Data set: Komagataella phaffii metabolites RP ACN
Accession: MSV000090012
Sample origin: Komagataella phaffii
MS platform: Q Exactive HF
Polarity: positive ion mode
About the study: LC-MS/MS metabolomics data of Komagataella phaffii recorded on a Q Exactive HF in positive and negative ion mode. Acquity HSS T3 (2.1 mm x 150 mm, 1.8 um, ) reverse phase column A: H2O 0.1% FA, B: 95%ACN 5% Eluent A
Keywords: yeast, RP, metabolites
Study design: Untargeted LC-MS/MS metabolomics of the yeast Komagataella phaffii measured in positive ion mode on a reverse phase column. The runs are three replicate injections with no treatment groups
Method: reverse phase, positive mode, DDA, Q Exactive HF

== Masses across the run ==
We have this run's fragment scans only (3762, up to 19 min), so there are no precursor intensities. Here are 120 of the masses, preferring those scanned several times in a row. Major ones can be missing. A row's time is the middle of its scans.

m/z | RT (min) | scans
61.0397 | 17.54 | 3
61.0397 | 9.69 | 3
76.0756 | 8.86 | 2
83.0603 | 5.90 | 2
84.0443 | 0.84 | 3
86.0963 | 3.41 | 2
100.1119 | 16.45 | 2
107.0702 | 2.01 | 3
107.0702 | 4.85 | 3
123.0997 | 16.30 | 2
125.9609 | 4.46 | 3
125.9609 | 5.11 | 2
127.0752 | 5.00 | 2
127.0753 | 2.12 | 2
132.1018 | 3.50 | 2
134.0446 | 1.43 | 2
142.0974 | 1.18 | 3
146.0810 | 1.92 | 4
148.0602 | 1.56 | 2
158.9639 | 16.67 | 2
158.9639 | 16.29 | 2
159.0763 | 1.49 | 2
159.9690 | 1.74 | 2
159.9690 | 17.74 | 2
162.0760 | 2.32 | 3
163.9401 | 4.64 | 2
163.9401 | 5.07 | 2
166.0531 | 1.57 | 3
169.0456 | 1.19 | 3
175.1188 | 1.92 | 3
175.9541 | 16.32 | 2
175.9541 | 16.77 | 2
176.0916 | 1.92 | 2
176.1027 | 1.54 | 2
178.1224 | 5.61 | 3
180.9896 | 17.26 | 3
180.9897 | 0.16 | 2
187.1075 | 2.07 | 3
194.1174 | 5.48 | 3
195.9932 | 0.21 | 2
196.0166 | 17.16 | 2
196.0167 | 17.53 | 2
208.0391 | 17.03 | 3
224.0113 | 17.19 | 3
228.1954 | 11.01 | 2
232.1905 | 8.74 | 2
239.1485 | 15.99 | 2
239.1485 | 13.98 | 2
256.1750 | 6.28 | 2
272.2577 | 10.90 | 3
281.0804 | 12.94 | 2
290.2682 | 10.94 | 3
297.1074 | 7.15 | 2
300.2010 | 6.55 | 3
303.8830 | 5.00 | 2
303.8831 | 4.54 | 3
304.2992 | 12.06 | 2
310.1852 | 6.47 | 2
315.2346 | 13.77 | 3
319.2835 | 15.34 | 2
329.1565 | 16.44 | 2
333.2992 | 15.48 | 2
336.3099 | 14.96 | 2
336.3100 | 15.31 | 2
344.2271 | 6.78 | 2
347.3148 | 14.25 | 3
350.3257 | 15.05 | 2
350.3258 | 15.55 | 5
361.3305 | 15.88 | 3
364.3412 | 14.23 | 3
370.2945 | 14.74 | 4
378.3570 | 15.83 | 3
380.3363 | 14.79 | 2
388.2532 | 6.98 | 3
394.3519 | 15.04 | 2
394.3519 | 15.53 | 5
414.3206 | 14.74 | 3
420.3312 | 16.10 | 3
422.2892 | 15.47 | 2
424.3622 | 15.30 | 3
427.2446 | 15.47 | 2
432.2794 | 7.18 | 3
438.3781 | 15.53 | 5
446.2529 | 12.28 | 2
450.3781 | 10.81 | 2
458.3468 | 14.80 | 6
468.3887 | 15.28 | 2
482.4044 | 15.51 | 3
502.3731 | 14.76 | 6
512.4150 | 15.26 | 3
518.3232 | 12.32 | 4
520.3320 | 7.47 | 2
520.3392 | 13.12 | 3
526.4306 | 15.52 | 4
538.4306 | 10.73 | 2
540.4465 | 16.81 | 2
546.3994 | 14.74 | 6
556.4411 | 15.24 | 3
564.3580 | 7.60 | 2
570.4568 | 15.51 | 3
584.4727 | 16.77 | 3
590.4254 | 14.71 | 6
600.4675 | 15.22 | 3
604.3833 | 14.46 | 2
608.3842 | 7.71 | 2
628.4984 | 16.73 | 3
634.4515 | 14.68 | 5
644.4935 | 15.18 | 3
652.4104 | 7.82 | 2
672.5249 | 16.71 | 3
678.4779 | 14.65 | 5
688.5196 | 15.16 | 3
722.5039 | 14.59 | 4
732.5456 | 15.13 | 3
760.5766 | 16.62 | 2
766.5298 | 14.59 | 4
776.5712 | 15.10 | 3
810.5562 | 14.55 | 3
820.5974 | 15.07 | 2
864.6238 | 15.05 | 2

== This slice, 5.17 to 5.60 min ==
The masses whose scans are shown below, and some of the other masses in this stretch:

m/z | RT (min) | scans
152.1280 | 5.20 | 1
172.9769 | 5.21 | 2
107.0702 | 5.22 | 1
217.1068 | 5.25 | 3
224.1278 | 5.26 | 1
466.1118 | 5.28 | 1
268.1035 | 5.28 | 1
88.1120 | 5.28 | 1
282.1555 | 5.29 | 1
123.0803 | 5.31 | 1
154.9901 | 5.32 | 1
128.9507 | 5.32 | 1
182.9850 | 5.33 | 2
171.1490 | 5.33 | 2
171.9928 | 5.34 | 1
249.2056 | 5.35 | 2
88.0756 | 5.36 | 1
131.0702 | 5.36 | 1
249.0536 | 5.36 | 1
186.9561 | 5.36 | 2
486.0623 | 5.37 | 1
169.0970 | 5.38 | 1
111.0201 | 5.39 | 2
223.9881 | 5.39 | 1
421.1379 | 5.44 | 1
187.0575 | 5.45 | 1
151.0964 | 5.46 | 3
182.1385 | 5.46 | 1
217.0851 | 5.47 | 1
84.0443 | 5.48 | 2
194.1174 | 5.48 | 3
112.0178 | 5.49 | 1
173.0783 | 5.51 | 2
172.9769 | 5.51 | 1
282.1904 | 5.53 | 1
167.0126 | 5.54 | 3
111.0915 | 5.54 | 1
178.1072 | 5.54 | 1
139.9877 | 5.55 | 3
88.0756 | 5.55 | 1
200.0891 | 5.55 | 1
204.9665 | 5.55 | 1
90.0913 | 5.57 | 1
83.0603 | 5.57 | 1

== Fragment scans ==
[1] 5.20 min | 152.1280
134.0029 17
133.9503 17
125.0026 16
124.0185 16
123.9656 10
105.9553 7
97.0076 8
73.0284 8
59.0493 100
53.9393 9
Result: Ion C6H18NO3+, likely [M+NH4]+ of C6H14O3; structure open. (p = 0.92). Class: Organooxygen compounds.
Assigned peaks: m/z 59.0493 C3H7O+ | m/z 73.0284 C3H5O2+
Structure candidates for C6H14O3 [M+NH4]+, most likely first: 1,1'-oxydi-2-propanol, CC(O)COCC(C)O, p=7% | Diglyme, COCCOCCOC, p=4% | none of these, p=89%

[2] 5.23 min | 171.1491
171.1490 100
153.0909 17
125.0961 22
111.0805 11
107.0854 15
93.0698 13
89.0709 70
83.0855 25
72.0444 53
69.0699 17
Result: Ion C9H19N2O+, likely [M+H]+ of C9H18N2O; structure open. (p = 0.98).
Assigned peaks: m/z 69.0699 C5H9+ | m/z 72.0444 C3H6NO+ | m/z 83.0855 C6H11+ | m/z 89.0709 C3H9N2O+ | m/z 93.0698 C7H9+ | m/z 107.0854 C8H11+ | m/z 111.0805 C7H11O+ | m/z 125.0961 C8H13O+ | m/z 171.1490 C9H19N2O+ (precursor)
Structure candidates for C9H18N2O [M+H]+, most likely first: 3-Cyclohexyl-1,1-dimethylurea, CN(C)C(=O)NC1CCCCC1, p=49% | N,N,4,4,6-pentamethyl-5,6-dihydro-1,3-oxazin-2-amine, CC1CC(C)(C)N=C(N(C)C)O1, p=4% | none of these, p=47%

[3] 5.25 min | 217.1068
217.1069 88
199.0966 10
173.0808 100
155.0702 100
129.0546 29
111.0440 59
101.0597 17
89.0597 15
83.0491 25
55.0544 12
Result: Ion formula C10H17O5+; adduct and structure open. (p = 0.99).
Assigned peaks: m/z 55.0544 C4H7+ | m/z 83.0491 C5H7O+ | m/z 89.0597 C4H9O2+ | m/z 101.0597 C5H9O2+ | m/z 111.0440 C6H7O2+ | m/z 129.0546 C6H9O3+ | m/z 155.0702 C8H11O3+ | m/z 173.0808 C8H13O4+ | m/z 199.0966 C10H15O4+ | m/z 217.1069 C10H17O5+ (precursor)

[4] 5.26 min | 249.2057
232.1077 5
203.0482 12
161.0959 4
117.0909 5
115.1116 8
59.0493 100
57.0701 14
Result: Ion C13H29O4+, likely [M+H]+ of C13H28O4; structure open. A better scan would help confirm this. (p = 0.93).
Assigned peaks: m/z 57.0701 C4H9+ | m/z 59.0493 C3H7O+ | m/z 115.1116 C7H15O+ | m/z 117.0909 C6H13O2+
Structure candidates for C13H28O4 [M+H]+, most likely first: 3-[3-(3-butoxypropoxy)propoxy]propan-1-ol, CCCCOCCCOCCCOCCCO, p=5% | Tripropylene glycol butyl ether, CCCCOC(CC)OC(C)COC(O)CC, p=3% | Tri(propylene glycol) butyl ether, CCCCOCC(C)OCC(C)OCC(C)O, p=3% | none of these, p=89%

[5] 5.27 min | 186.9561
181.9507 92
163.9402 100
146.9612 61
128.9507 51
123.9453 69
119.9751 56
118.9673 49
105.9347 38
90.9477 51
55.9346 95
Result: Likely inorganic or metal-containing ion. (p = 0.80)

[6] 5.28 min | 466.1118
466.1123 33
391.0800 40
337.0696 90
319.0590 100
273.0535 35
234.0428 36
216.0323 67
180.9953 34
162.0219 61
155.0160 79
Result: Ion C16H24N3O11S+, likely [M+H]+ of C16H23N3O11S; structure open. (p = 0.86). Class: Carboxylic acids and derivatives.
Assigned peaks: m/z 155.0160 C7H7O2S+ | m/z 162.0219 C5H8NO3S+ | m/z 180.9953 C8H5O3S+ | m/z 216.0323 C8H10NO4S+ | m/z 234.0428 C8H12NO5S+ | m/z 273.0535 C10H13N2O5S+ | m/z 319.0590 C11H15N2O7S+ | m/z 337.0696 C11H17N2O8S+ | m/z 391.0800 C14H19N2O9S+ | m/z 466.1123 C16H24N3O11S+ (precursor)

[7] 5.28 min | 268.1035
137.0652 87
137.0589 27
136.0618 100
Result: [M+H]+ of C10H13N5O4; a weak lead is Adenosine, Nc1ncnc2c1ncn2C1OC(CO)C(O)C1O or something close to it. (p = 0.53). Class: Purine nucleosides.
Assigned peaks: m/z 136.0618 C5H6N5+
Structure candidates for C10H13N5O4 [M+H]+, most likely first: Adenosine, Nc1ncnc2c1ncn2C1OC(CO)C(O)C1O, p=36% | none of these, p=64%

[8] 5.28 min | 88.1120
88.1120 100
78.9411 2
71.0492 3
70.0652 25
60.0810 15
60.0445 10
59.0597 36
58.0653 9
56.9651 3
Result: Ion C5H14N+, likely [M+H]+ of C5H13N; structure open.

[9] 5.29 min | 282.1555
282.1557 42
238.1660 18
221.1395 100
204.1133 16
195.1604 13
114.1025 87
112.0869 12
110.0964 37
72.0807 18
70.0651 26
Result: Ion formula C12H20N5O3+; adduct and structure open. (p = 0.99).
Assigned peaks: m/z 70.0651 C4H8N+ | m/z 72.0807 C4H10N+ | m/z 110.0964 C7H12N+ | m/z 112.0869 C5H10N3+ | m/z 114.1025 C5H12N3+ | m/z 195.1604 C10H19N4+ | m/z 204.1133 C11H14N3O+ | m/z 238.1660 C11H20N5O+ | m/z 282.1557 C12H20N5O3+ (precursor)
Structure candidates for C12H19N5O3 [M+H]+, most likely first: N=C(N)NCCCCNC(=O)C1=NC(C(=O)O)CC=C1 (in silico), p=13% | none of these, p=87%

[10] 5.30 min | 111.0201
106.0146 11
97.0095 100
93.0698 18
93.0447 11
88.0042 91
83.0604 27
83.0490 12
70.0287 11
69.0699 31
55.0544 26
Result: No formula scored well. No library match.

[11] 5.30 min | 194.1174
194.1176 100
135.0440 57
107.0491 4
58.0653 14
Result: [M]+ of C11H16NO2; best candidate, uncertain: (4-carboxyphenyl)methyl-trimethylazanium, C[N+](C)(C)Cc1ccc(C(=O)O)cc1. (p = 0.58).
Assigned peaks: m/z 58.0653 C3H8N+ | m/z 107.0491 C7H7O+ | m/z 135.0440 C8H7O2+ | m/z 194.1176 C11H16NO2+ (precursor)
Structure candidates for C11H16NO2 [M]+, most likely first: (4-carboxyphenyl)methyl-trimethylazanium, C[N+](C)(C)Cc1ccc(C(=O)O)cc1, p=58% | (3-carboxyphenyl)methyl-trimethylazanium, C[N+](C)(C)Cc1cccc(C(=O)O)c1, p=6% | none of these, p=36%

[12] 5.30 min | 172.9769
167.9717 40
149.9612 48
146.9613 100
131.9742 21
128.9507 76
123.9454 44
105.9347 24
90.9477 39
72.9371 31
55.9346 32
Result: Likely inorganic or metal-containing ion. (p = 0.80)

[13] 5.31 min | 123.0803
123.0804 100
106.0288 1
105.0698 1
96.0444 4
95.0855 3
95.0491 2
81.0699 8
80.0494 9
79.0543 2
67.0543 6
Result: Ion C8H11O+, likely [M+H]+ of C8H10O; structure open. (p = 0.96). Class: Phenols.
Assigned peaks: m/z 67.0543 C5H7+ | m/z 79.0543 C6H7+ | m/z 81.0699 C6H9+ | m/z 95.0491 C6H7O+ | m/z 95.0855 C7H11+ | m/z 105.0698 C8H9+ | m/z 123.0804 C8H11O+ (precursor)

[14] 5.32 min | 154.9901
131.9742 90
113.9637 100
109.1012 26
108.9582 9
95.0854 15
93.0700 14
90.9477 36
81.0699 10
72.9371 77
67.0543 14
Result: Likely inorganic or metal-containing ion. (p = 0.80)

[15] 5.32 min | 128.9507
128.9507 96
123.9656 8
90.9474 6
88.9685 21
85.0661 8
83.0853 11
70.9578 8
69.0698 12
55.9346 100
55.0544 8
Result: Reads as iron adduct ion (FeC2H3NO2+). (p = 0.97)

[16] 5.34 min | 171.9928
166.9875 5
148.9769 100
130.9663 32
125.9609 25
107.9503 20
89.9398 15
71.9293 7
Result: Likely inorganic or metal-containing ion. (p = 0.80)

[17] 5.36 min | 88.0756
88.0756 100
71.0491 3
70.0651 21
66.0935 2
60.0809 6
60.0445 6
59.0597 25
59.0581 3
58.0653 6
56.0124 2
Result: Ion C4H10NO+, likely [M+H]+ of C4H9NO; structure open. (p = 0.77).
Assigned peaks: m/z 58.0653 C3H8N+ | m/z 60.0445 C2H6NO+ | m/z 60.0809 C3H10N+ | m/z 70.0651 C4H8N+ | m/z 71.0491 C4H7O+ | m/z 88.0756 C4H10NO+ (precursor)
Structure candidates for C4H9NO [M+H]+, most likely first: 3-ethylaziridin-2-ol, CCC1NC1O, p=20% | 2-aminobut-3-en-2-ol, C=CC(C)(N)O, p=18% | 3-amino-2-methylprop-2-en-1-ol, CC(=CN)CO, p=9% | none of these, p=53%

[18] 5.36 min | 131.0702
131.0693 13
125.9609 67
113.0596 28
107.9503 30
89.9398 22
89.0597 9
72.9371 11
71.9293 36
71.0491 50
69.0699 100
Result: [M+H]+ of C6H10O3; best candidate, uncertain: Mevalolactone, CC1(O)CCOC(=O)C1. (p = 0.53). Class: Lactones.
Assigned peaks: m/z 69.0699 C5H9+ | m/z 71.0491 C4H7O+ | m/z 89.0597 C4H9O2+ | m/z 113.0596 C6H9O2+ | m/z 131.0693 C6H11O3+ (precursor)
Structure candidates for C6H10O3 [M+H]+, most likely first: Mevalolactone, CC1(O)CCOC(=O)C1, p=53% | none of these, p=47%

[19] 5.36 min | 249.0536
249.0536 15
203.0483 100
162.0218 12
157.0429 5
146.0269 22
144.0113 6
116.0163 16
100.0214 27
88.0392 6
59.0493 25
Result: Ion C8H13N2O5S+, likely [M+H]+ of C8H12N2O5S; structure open. (p = 0.99). Class: Carboxylic acids and derivatives.
Assigned peaks: m/z 59.0493 C3H7O+ | m/z 88.0392 C3H6NO2+ | m/z 100.0214 C4H6NS+ | m/z 116.0163 C4H6NOS+ | m/z 144.0113 C5H6NO2S+ | m/z 146.0269 C5H8NO2S+ | m/z 157.0429 C6H9N2OS+ | m/z 162.0218 C5H8NO3S+ | m/z 203.0483 C7H11N2O3S+ | m/z 249.0536 C8H13N2O5S+ (precursor)

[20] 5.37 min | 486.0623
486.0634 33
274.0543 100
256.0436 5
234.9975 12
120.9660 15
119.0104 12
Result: [M+Na]+ of C14H18N5O11P, probably N(6)-(1,2-dicarboxyethyl)-AMP, O=C(O)CC(Nc1ncnc2c1ncn2C1OC(COP(=O)(O)O)C(O)C1O)C(=O)O. (p = 0.78). Class: Purine nucleotides.
Assigned peaks: m/z 119.0104 C5H4NaO2+ | m/z 486.0634 C14H18N5NaO11P+ (precursor)
Structure candidates for C14H18N5O11P [M+Na]+, most likely first: N(6)-(1,2-dicarboxyethyl)-AMP, O=C(O)CC(Nc1ncnc2c1ncn2C1OC(COP(=O)(O)O)C(O)C1O)C(=O)O, p=78% | none of these, p=22%

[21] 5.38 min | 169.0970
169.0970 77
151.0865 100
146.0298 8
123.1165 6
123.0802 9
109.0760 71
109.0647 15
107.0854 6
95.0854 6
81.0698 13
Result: Ion C8H13N2O2+, likely [M+H]+ of C8H12N2O2; structure open. (p = 0.94).
Assigned peaks: m/z 81.0698 C6H9+ | m/z 95.0854 C7H11+ | m/z 109.0647 C7H9O+ | m/z 109.0760 C6H9N2+ | m/z 151.0865 C8H11N2O+ | m/z 169.0970 C8H13N2O2+ (precursor)

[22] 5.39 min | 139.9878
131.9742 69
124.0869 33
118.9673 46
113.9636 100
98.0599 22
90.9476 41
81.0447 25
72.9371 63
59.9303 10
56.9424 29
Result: Likely inorganic or metal-containing ion. (p = 0.80)

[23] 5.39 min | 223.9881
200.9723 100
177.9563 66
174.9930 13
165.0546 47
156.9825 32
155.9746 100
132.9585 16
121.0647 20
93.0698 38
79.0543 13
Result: Likely inorganic or metal-containing ion. (p = 0.80)

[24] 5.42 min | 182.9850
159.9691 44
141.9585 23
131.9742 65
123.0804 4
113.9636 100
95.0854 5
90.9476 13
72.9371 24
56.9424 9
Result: Likely inorganic or metal-containing ion. (p = 0.80)

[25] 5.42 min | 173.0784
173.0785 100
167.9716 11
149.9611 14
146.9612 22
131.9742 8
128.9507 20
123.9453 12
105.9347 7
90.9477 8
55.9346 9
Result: Ion formula probably C6H14NaO4+. This spectrum alone may not be enough to confirm it.

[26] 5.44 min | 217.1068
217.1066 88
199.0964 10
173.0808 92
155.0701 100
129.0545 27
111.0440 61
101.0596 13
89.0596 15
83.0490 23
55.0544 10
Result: Ion formula C10H17O5+; adduct and structure open. (p = 0.99).
Assigned peaks: m/z 55.0544 C4H7+ | m/z 83.0490 C5H7O+ | m/z 89.0596 C4H9O2+ | m/z 101.0596 C5H9O2+ | m/z 111.0440 C6H7O2+ | m/z 129.0545 C6H9O3+ | m/z 155.0701 C8H11O3+ | m/z 173.0808 C8H13O4+ | m/z 199.0964 C10H15O4+ | m/z 217.1066 C10H17O5+ (precursor)

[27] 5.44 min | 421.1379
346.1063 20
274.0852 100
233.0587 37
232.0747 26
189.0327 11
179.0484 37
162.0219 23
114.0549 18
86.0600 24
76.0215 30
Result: Ion C15H25N4O8S+, likely [M+H]+ of C15H24N4O8S; structure open. (p = 0.97). Class: Carboxylic acids and derivatives.
Assigned peaks: m/z 76.0215 C2H6NS+ | m/z 86.0600 C4H8NO+ | m/z 114.0549 C5H8NO2+ | m/z 162.0219 C5H8NO3S+ | m/z 232.0747 C8H14N3O3S+ | m/z 233.0587 C8H13N2O4S+ | m/z 274.0852 C10H16N3O4S+ | m/z 346.1063 C13H20N3O6S+

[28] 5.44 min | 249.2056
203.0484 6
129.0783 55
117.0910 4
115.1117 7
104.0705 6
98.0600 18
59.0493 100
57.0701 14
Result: Ion C13H29O4+, likely [M+H]+ of C13H28O4; structure open. (p = 0.99). Class: Organooxygen compounds.
Assigned peaks: m/z 57.0701 C4H9+ | m/z 59.0493 C3H7O+ | m/z 115.1117 C7H15O+ | m/z 117.0910 C6H13O2+

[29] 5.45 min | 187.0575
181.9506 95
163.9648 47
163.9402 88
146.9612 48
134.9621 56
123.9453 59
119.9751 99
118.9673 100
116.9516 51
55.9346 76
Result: Ion formula probably C6H12NaO5+. This spectrum alone may not be enough to confirm it. Much of the strong signal is not assigned to this ion.

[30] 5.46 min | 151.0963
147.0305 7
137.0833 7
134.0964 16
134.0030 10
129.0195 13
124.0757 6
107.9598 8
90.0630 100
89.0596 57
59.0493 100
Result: Ion C6H15O4+, likely [M+H]+ of C6H14O4; structure open. (p = 0.97).
Assigned peaks: m/z 59.0493 C3H7O+ | m/z 89.0596 C4H9O2+
Structure candidates for C6H14O4 [M+H]+, most likely first: Triethylene glycol, OCCOCCOCCO, p=10% | none of these, p=90%

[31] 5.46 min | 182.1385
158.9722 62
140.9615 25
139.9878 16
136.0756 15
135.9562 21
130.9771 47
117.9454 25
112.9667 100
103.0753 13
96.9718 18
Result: Ion formula probably C7H20NO4+. This spectrum alone may not be enough to confirm it. Much of the strong signal is not assigned to this ion.

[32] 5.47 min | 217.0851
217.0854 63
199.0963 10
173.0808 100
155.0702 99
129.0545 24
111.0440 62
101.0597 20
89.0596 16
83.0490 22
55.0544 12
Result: Ion C13H13O3+, likely [M+H]+ of C13H12O3; structure open.

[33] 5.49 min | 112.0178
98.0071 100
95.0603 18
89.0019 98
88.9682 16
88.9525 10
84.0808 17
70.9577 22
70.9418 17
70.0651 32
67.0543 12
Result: No formula scored well. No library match.

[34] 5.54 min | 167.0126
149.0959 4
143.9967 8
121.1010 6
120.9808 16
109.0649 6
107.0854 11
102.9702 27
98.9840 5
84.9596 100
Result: Likely inorganic or metal-containing ion. (p = 0.80)

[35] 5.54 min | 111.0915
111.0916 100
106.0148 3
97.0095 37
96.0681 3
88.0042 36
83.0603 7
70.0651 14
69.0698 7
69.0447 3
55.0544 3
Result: Ion formula probably C6H11N2+.

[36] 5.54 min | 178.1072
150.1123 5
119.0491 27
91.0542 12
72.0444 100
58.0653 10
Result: Ion C7H16NO4+, likely [M+H]+ of C7H15NO4; structure open. (p = 0.84).
Assigned peaks: m/z 58.0653 C3H8N+ | m/z 72.0444 C3H6NO+ | m/z 150.1123 C6H16NO3+
Structure candidates for C7H15NO4 [M+H]+, most likely first: N-[2-[2-(2-hydroxyethoxy)ethoxy]ethyl]formamide, O=CNCCOCCOCCO, p=48% | none of these, p=52%

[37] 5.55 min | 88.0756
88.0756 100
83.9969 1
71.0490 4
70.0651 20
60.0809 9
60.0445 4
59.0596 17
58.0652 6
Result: Ion C4H10NO+, likely [M+H]+ of C4H9NO; structure open. (p = 1.00).
Assigned peaks: m/z 58.0652 C3H8N+ | m/z 60.0445 C2H6NO+ | m/z 60.0809 C3H10N+ | m/z 70.0651 C4H8N+ | m/z 71.0490 C4H7O+ | m/z 88.0756 C4H10NO+ (precursor)
Structure candidates for C4H9NO [M+H]+, most likely first: Butyramide, CCCC(N)=O, p=14% | Isobutyramide, CC(C)C(N)=O, p=6% | Morpholine, C1COCCN1, p=5% | 3-ethylaziridin-2-ol, CCC1NC1O, p=4% | none of these, p=71%

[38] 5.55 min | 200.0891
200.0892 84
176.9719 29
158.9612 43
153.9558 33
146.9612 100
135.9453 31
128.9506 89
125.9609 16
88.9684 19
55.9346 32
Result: Appears at about the same time as scan 36, and the two masses fit one molecule, C7H15NO4, as [M+H]+ there and [M+Na]+ here. The ion is then C7H15NNaO4+.

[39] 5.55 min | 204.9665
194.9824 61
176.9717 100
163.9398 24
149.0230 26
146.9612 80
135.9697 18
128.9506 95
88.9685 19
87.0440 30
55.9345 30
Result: Likely inorganic or metal-containing ion. (p = 0.80)

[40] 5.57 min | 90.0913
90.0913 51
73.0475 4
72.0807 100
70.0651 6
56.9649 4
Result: [M+H]+ of C4H11NO; a weak lead is Dimethylethanolamine, CN(C)CCO or something close to it. (p = 0.50). Class: Organonitrogen compounds.
Assigned peaks: m/z 72.0807 C4H10N+ | m/z 90.0913 C4H12NO+ (precursor)
Structure candidates for C4H11NO [M+H]+, most likely first: Dimethylethanolamine, CN(C)CCO, p=48% | none of these, p=52%

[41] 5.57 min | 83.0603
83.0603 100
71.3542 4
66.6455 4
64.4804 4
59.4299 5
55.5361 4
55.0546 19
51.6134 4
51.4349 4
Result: Ion formula C4H7N2+; adduct and structure open. A better scan would help confirm this.

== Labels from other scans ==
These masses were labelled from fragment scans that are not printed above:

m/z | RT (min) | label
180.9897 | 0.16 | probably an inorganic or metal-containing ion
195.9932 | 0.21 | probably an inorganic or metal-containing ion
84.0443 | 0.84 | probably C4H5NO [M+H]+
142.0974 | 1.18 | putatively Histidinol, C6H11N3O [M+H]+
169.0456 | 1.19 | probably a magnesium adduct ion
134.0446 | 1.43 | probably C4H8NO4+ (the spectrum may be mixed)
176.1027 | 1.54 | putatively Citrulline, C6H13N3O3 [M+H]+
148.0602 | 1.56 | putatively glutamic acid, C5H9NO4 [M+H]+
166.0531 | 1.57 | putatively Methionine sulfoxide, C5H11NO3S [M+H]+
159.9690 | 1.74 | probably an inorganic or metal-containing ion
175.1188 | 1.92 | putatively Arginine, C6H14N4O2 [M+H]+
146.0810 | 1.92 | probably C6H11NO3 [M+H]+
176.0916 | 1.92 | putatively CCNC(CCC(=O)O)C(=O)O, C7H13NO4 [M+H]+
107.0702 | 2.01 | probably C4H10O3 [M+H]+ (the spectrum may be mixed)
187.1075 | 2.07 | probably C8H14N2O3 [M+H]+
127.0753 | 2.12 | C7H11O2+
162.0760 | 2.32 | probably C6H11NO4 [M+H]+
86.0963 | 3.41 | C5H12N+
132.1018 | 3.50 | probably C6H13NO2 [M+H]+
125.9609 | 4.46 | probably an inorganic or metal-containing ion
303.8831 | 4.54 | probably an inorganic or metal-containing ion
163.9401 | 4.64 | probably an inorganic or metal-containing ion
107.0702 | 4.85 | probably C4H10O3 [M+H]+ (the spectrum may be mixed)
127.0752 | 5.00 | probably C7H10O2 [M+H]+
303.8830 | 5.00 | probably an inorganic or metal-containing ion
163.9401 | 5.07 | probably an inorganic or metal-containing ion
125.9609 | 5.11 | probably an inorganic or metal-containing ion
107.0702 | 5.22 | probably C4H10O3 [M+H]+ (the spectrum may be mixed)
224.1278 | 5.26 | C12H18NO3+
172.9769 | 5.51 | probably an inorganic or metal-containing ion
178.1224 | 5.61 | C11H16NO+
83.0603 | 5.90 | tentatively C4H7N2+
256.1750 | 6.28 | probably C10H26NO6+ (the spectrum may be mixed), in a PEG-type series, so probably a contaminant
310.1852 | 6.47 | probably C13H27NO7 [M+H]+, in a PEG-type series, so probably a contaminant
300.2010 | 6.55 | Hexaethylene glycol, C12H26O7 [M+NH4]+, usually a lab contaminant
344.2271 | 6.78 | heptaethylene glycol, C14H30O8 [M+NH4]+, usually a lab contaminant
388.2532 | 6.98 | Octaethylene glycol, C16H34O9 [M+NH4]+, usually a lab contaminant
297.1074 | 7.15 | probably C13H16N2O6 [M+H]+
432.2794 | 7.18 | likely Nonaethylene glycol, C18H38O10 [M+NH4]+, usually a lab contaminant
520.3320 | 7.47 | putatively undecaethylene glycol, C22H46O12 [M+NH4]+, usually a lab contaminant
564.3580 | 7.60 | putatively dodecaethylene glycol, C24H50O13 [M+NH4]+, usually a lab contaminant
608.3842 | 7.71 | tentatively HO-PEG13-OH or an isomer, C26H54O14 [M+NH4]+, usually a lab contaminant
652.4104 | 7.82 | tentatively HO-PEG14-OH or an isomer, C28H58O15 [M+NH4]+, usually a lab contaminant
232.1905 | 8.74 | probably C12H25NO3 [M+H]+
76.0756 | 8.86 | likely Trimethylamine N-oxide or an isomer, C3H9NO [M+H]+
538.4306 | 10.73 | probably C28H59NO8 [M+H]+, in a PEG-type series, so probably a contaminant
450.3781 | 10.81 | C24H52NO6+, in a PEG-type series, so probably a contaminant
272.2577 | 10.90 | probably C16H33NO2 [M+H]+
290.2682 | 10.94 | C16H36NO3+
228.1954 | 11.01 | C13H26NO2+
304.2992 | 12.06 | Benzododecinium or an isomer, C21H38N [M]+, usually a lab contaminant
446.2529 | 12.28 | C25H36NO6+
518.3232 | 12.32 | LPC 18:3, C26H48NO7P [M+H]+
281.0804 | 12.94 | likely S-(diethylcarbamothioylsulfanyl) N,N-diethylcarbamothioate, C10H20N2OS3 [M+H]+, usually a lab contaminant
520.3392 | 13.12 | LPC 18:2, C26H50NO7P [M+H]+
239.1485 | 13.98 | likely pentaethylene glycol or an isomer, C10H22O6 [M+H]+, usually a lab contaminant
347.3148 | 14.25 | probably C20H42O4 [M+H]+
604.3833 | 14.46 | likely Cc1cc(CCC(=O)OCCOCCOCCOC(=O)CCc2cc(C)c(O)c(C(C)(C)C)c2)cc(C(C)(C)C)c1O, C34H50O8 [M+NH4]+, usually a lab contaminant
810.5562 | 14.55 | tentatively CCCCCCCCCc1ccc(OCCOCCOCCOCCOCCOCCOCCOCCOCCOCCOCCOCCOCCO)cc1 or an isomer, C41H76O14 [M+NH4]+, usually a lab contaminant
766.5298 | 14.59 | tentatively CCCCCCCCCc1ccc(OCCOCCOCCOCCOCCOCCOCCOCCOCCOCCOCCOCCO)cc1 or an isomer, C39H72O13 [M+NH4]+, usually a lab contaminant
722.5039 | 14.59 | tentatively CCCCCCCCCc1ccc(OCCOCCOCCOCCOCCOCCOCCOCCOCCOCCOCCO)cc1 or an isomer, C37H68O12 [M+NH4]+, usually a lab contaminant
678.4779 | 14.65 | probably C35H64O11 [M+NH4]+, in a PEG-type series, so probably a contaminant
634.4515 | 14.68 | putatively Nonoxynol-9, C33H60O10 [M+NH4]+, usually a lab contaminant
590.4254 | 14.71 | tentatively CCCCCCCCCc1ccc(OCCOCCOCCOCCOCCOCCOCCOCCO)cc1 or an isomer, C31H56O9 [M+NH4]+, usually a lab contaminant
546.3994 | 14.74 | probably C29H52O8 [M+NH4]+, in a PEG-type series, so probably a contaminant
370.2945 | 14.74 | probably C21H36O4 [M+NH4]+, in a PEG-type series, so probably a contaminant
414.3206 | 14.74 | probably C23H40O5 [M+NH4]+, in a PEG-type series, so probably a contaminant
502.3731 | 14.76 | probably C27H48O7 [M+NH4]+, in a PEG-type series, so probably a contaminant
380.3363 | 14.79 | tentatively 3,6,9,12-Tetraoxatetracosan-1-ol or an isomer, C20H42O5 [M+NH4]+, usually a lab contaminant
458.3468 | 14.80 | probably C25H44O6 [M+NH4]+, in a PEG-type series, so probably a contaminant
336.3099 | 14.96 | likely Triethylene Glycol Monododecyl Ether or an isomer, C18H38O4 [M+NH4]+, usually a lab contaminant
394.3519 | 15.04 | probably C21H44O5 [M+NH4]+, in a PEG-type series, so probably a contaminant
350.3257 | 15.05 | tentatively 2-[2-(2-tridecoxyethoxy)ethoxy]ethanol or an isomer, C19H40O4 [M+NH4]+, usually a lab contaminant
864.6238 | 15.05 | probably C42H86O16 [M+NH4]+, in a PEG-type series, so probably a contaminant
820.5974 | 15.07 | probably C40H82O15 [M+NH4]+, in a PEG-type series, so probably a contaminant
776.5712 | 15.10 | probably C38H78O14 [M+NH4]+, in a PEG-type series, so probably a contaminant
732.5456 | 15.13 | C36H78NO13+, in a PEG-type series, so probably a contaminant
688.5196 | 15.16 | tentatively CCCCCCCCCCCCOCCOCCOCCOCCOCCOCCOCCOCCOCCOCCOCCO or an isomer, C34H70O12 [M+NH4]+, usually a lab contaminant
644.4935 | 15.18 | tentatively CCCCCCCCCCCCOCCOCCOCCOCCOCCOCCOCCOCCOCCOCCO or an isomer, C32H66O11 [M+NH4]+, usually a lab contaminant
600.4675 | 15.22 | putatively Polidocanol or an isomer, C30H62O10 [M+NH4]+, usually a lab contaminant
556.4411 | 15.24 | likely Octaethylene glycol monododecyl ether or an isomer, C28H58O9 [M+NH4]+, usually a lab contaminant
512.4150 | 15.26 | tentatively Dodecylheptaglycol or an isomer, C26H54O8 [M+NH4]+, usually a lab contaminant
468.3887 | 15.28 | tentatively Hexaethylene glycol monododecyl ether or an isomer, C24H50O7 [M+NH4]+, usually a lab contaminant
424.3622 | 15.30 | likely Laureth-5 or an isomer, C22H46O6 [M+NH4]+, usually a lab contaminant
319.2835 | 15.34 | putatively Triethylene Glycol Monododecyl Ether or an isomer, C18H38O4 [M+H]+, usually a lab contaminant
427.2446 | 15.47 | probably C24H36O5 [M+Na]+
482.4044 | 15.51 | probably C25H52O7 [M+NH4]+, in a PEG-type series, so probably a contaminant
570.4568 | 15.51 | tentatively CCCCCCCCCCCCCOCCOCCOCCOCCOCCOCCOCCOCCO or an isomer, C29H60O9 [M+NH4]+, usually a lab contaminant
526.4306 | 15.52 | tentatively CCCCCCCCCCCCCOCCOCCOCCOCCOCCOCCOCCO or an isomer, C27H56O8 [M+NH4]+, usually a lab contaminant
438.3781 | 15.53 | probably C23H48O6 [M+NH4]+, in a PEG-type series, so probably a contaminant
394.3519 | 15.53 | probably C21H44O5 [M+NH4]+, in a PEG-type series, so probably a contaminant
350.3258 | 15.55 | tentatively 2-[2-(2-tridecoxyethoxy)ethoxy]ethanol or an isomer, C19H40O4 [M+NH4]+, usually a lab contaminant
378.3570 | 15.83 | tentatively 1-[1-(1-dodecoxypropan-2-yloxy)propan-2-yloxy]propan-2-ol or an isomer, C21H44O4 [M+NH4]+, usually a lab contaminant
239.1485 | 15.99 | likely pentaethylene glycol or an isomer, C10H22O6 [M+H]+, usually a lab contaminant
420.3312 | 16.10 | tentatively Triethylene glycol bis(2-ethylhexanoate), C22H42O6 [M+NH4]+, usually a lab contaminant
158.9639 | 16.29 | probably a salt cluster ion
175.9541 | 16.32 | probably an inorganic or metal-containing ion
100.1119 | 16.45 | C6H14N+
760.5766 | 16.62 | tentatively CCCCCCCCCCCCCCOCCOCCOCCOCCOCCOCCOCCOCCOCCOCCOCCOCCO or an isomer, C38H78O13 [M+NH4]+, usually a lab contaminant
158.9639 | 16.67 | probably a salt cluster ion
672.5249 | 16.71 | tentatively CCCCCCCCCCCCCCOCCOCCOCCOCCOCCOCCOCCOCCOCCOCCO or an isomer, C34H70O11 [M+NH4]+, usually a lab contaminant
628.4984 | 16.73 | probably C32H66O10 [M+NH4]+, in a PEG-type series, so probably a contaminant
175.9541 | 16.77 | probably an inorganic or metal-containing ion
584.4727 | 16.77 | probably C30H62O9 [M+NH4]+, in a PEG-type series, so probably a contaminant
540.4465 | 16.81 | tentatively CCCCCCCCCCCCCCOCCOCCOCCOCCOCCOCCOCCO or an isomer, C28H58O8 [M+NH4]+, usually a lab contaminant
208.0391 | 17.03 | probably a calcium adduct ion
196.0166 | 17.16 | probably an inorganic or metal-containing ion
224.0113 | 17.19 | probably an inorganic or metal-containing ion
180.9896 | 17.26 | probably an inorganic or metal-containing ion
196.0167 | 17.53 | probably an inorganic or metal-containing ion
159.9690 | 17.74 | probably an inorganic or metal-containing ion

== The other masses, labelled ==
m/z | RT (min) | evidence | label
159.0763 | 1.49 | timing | probably [M+H-NH3]+ of the molecule that gives 176.1027 (putatively Citrulline)
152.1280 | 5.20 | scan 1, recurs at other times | probably C6H14O3 [M+NH4]+ (perhaps background, or a peak's tail)
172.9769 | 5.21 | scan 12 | probably an inorganic or metal-containing ion
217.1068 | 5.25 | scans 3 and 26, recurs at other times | C10H17O5+ (perhaps background, or a peak's tail)
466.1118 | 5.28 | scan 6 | probably C16H23N3O11S [M+H]+
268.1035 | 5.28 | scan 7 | tentatively Adenosine or an isomer, C10H13N5O4 [M+H]+
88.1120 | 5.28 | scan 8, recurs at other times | probably C5H13N [M+H]+ (perhaps background, or a peak's tail)
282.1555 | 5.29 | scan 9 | C12H20N5O3+
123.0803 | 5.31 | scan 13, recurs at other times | probably C8H10O [M+H]+ (perhaps background, or a peak's tail)
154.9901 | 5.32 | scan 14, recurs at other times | probably an inorganic or metal-containing ion (perhaps background, or a peak's tail)
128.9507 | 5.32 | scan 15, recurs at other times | probably an iron adduct ion (perhaps background, or a peak's tail)
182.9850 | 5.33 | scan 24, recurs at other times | probably an inorganic or metal-containing ion (perhaps background, or a peak's tail)
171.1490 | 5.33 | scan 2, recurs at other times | probably C9H18N2O [M+H]+ (perhaps background, or a peak's tail)
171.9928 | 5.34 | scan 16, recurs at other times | probably an inorganic or metal-containing ion (perhaps background, or a peak's tail)
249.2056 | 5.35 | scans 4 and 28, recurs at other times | probably C13H28O4 [M+H]+ (perhaps background, or a peak's tail)
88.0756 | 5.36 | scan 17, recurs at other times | probably C4H9NO [M+H]+ (perhaps background, or a peak's tail)
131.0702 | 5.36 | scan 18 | tentatively Mevalolactone, C6H10O3 [M+H]+
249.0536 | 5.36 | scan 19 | probably C8H12N2O5S [M+H]+
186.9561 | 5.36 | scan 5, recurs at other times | probably an inorganic or metal-containing ion (perhaps background, or a peak's tail)
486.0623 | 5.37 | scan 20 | likely N(6)-(1,2-dicarboxyethyl)-AMP, C14H18N5O11P [M+Na]+
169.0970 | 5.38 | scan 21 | probably C8H12N2O2 [M+H]+
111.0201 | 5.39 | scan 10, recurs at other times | not assigned (perhaps background, or a peak's tail)
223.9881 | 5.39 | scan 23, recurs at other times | probably an inorganic or metal-containing ion (perhaps background, or a peak's tail)
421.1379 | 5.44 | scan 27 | probably C15H24N4O8S [M+H]+
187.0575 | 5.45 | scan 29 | tentatively C6H12NaO5+ (the spectrum may be mixed)
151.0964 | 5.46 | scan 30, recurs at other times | probably C6H14O4 [M+H]+ (perhaps background, or a peak's tail)
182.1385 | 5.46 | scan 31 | tentatively C7H20NO4+ (the spectrum may be mixed), in a PEG-type series, so probably a contaminant
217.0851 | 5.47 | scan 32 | probably C13H12O3 [M+H]+
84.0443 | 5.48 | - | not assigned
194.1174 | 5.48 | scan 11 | tentatively (4-carboxyphenyl)methyl-trimethylazanium, C11H16NO2 [M]+, usually a lab contaminant
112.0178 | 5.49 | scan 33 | not assigned
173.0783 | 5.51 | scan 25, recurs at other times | tentatively C6H14NaO4+ (perhaps background, or a peak's tail)
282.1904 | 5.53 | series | probably an ethoxylated polymer, one of a series with steps of C2H4O
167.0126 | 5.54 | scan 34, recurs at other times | probably an inorganic or metal-containing ion (perhaps background, or a peak's tail)
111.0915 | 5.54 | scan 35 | tentatively C6H11N2+
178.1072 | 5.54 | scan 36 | probably C7H15NO4 [M+H]+
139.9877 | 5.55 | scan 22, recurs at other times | probably an inorganic or metal-containing ion (perhaps background, or a peak's tail)
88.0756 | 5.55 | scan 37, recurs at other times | probably C4H9NO [M+H]+ (perhaps background, or a peak's tail)
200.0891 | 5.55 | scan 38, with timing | probably [M+Na]+ of the molecule that gives 178.1072 (C7H15NO4)
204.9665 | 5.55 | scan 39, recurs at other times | probably an inorganic or metal-containing ion (perhaps background, or a peak's tail)
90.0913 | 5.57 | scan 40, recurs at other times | tentatively Dimethylethanolamine or an isomer, C4H11NO [M+H]+ (perhaps background, or a peak's tail)
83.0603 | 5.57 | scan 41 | probably C4H7N2+
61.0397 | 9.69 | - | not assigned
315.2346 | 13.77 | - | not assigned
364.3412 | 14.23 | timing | probably [M+NH4]+ of the molecule that gives 347.3148 (C20H42O4)
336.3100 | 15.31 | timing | probably [M+NH4]+ of the molecule that gives 319.2835 (putatively Triethylene Glycol Monododecyl Ether or an isomer), usually a lab contaminant
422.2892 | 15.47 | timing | probably [M+NH4]+ of the molecule that gives 427.2446 (C24H36O5)
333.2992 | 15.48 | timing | probably [M+H]+ of the molecule that gives 350.3258 (tentatively 2-[2-(2-tridecoxyethoxy)ethoxy]ethanol or an isomer), usually a lab contaminant
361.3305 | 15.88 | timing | probably [M+H]+ of the molecule that gives 378.3570 (C21H44O4), usually a lab contaminant
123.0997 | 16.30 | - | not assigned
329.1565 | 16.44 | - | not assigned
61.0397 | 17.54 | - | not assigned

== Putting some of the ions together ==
- At 1.54 min, 2 masses probably come from one molecule, putatively Citrulline (C6H13N3O3): 176.1027 [M+H]+ and 159.0763 [M+H-NH3]+.
- At 5.54 min, 2 masses probably come from one molecule, C7H15NO4: 178.1072 [M+H]+ and 200.0891 [M+Na]+.
- At 14.25 min, 2 masses probably come from one molecule, C20H42O4: 347.3148 [M+H]+ and 364.3412 [M+NH4]+.
- At 15.34 min, 2 masses probably come from one molecule, putatively Triethylene Glycol Monododecyl Ether or an isomer (C18H38O4), usually a lab contaminant: 319.2835 [M+H]+ and 336.3100 [M+NH4]+.
- At 15.47 min, 2 masses probably come from one molecule, C24H36O5: 427.2446 [M+Na]+ and 422.2892 [M+NH4]+.
- At 15.55 min, 2 masses probably come from one molecule, tentatively 2-[2-(2-tridecoxyethoxy)ethoxy]ethanol or an isomer (C19H40O4), usually a lab contaminant: 350.3258 [M+NH4]+ and 333.2992 [M+H]+.
- At 15.83 min, 2 masses probably come from one molecule, tentatively 1-[1-(1-dodecoxypropan-2-yloxy)propan-2-yloxy]propan-2-ol or an isomer (C21H44O4), usually a lab contaminant: 378.3570 [M+NH4]+ and 361.3305 [M+H]+.